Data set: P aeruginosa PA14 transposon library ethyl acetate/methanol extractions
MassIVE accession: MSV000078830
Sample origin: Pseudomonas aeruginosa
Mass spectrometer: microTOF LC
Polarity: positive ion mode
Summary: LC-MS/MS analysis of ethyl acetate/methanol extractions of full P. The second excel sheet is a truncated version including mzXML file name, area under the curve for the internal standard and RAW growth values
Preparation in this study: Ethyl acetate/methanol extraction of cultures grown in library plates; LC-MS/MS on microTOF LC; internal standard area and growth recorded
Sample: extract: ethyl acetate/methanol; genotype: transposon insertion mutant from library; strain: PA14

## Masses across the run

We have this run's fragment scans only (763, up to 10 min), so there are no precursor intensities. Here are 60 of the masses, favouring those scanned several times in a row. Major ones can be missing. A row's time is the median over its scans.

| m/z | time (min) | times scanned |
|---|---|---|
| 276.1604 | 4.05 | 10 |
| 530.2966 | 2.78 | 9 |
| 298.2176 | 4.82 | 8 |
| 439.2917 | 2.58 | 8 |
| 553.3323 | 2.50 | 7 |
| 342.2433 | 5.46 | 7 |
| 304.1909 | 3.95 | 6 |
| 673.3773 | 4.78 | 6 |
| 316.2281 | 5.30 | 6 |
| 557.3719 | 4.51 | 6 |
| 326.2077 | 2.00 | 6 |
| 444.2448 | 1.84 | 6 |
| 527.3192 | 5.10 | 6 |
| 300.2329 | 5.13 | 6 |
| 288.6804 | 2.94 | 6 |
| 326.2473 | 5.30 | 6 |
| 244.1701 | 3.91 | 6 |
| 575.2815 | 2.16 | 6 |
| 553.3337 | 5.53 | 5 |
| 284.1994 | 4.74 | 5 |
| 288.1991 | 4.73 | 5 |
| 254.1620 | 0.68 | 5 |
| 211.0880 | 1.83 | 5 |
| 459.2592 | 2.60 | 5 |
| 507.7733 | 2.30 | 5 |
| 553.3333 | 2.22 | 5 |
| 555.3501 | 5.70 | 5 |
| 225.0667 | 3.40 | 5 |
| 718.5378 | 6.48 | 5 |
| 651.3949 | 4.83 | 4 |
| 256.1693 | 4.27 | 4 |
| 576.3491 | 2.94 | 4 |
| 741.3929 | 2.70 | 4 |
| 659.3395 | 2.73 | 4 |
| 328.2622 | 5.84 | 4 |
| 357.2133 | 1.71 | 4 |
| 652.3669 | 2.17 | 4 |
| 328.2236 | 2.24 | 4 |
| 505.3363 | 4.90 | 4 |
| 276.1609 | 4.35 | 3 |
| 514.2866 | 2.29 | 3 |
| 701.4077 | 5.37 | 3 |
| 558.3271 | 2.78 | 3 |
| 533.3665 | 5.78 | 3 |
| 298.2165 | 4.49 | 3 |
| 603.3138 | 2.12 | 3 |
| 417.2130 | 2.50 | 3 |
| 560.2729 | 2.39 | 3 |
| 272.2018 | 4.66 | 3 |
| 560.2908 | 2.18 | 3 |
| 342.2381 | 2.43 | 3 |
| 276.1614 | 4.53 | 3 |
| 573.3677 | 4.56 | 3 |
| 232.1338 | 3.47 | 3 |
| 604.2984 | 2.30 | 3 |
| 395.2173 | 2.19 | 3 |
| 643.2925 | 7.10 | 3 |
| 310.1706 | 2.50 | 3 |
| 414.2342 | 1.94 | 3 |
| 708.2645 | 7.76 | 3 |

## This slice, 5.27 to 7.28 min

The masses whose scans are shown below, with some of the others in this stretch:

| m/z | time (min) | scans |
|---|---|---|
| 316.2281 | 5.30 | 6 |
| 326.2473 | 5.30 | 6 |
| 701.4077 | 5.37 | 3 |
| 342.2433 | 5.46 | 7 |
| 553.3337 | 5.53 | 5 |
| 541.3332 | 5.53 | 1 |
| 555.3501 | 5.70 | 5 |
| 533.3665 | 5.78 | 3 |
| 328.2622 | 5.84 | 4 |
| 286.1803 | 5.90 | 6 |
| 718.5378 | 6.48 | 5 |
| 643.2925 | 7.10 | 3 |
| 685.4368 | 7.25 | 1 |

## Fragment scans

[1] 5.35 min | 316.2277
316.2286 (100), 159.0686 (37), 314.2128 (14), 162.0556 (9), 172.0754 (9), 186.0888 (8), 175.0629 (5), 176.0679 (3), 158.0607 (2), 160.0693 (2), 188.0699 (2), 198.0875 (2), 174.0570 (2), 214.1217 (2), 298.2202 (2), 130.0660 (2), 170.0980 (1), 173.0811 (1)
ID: Ion C20H30NO2+, likely [M+H]+ of C20H29NO2; structure open. Confidence 0.95.
Candidates for C20H29NO2 [M+H]+, with the chance of each: CCCCCCCCCCCc1cc(O)c2ccccc2[n+]1[O-] (in silico): 0.13 | none of these: 0.87
Assigned peaks: 130.0660: C9H8N+ loss of C11H22O2 | 158.0607: C10H8NO+ loss of C10H22O | 162.0556: C9H8NO2+ loss of C11H22 | 170.0980: C12H12N+ loss of C8H18O2 | 172.0754: C11H10NO+ loss of C9H20O | 188.0699: C11H10NO2+ loss of C9H20 | 214.1217: C14H16NO+ loss of C6H14O | 316.2286: precursor

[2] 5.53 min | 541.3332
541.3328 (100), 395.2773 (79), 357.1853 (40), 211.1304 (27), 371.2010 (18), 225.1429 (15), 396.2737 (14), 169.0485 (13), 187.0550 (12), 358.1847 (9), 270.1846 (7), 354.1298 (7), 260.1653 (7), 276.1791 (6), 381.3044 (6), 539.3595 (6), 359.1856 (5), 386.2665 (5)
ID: Ion C27H50NaO9+, likely [M+Na]+ of C27H50O9; structure open. Confidence 0.94. Class: Fatty Acyls.
Candidates for C27H50O9 [M+Na]+, with the chance of each: CCCCCCCCC(CC(=O)OC(CCCCCCC)CC(=O)O)OC1OC(C)C(O)C(O)C1O: 0.07 | CCCCCCCCC(CC(=O)O)OC(=O)CC(CCCCCCC)OC1OC(C)C(O)C(O)C1O (in silico): 0.06 | none of these: 0.87
Assigned peaks: 357.1853: C16H30NaO7+ loss of C11H20O2 | 371.2010: C17H32NaO7+ loss of C10H18O2 | 381.3044: C23H41O4+ loss of C4H9NaO5 | 395.2773: C21H40NaO5+ loss of C6H10O4 | 541.3328: precursor

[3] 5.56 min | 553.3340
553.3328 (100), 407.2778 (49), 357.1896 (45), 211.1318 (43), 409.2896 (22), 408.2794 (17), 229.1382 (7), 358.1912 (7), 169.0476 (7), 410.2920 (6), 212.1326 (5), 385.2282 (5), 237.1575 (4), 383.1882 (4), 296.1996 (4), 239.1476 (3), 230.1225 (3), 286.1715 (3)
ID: Ion C28H50NaO9+, likely [M+Na]+ of C28H50O9; structure open. Confidence 0.93. Class: Fatty Acyls.
Candidates for C28H50O9 [M+Na]+, with the chance of each: CCCCCCC=CCC(CC(=O)OC(CCCCCCC)CC(=O)O)OC1OC(C)C(O)C(O)C1O: 0.19 | CCCCCCCC=CC(CC(=O)O)OC(=O)CC(CCCCCCC)OC1OC(C)C(O)C(O)C1O (in silico): 0.10 | none of these: 0.71
Assigned peaks: 239.1476: C10H23O6+ | 407.2778: C22H40NaO5+ loss of C6H10O4 | 409.2896: C22H42NaO5+ loss of C6H8O4 | 553.3328: precursor

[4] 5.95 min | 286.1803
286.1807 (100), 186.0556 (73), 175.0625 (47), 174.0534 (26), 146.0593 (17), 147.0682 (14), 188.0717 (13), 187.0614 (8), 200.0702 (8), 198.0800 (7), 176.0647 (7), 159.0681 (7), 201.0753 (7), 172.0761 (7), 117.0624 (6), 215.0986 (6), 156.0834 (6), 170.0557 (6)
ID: Ion C18H24NO2+, likely [M+H]+ of C18H23NO2; structure open. Confidence 0.92.
Assigned peaks: 146.0593: C9H8NO+ loss of C9H16O | 172.0761: C11H10NO+ loss of C7H14O | 174.0534: C10H8NO2+ loss of C8H16 | 186.0556: C11H8NO2+ loss of C7H16 | 188.0717: C11H10NO2+ loss of C7H14 | 200.0702: C12H10NO2+ loss of C6H14 | 286.1807: precursor

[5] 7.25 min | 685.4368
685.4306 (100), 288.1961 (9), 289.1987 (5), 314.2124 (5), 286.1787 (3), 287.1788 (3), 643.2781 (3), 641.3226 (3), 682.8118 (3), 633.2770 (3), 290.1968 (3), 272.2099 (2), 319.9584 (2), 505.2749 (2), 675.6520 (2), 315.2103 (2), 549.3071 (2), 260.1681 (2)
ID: Best structure, with high confidence: Tris(2,4-di-tert-butylphenyl)phosphate, CC(C)(C)c1ccc(OP(=O)(Oc2ccc(C(C)(C)C)cc2C(C)(C)C)Oc2ccc(C(C)(C)C)cc2C(C)(C)C)c(C(C)(C)C)c1 (C42H63O4P, [M+Na]+). This ion alone may not settle the call. Confidence 0.92.

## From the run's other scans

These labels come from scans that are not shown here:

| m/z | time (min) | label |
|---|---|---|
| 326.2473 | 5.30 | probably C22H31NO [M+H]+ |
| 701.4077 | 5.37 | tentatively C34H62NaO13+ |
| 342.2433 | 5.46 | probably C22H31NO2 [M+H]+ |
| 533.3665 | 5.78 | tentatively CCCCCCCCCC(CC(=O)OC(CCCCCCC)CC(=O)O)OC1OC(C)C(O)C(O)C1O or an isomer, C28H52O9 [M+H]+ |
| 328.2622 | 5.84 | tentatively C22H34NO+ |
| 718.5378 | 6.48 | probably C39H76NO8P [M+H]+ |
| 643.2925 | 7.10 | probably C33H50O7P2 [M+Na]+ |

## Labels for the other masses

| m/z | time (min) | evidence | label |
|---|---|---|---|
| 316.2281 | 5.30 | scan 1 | probably C20H29NO2 [M+H]+ |
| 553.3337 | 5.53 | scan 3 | probably C28H50O9 [M+Na]+ |
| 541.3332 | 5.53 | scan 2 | probably C27H50O9 [M+Na]+ |
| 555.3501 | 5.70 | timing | probably [M+Na]+ of the molecule that gives 533.3665 (C28H52O9) |
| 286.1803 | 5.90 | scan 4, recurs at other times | probably C18H23NO2 [M+H]+ (perhaps background, or a peak's tail) |
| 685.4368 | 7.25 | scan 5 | likely Tris(2,4-di-tert-butylphenyl)phosphate, C42H63O4P [M+Na]+, usually a lab contaminant |

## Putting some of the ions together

- At 5.78 min, 2 masses probably come from one molecule, tentatively CCCCCCCCCC(CC(=O)OC(CCCCCCC)CC(=O)O)OC1OC(C)C(O)C(O)C1O or an isomer (C28H52O9): 533.3665 [M+H]+ and 555.3501 [M+Na]+.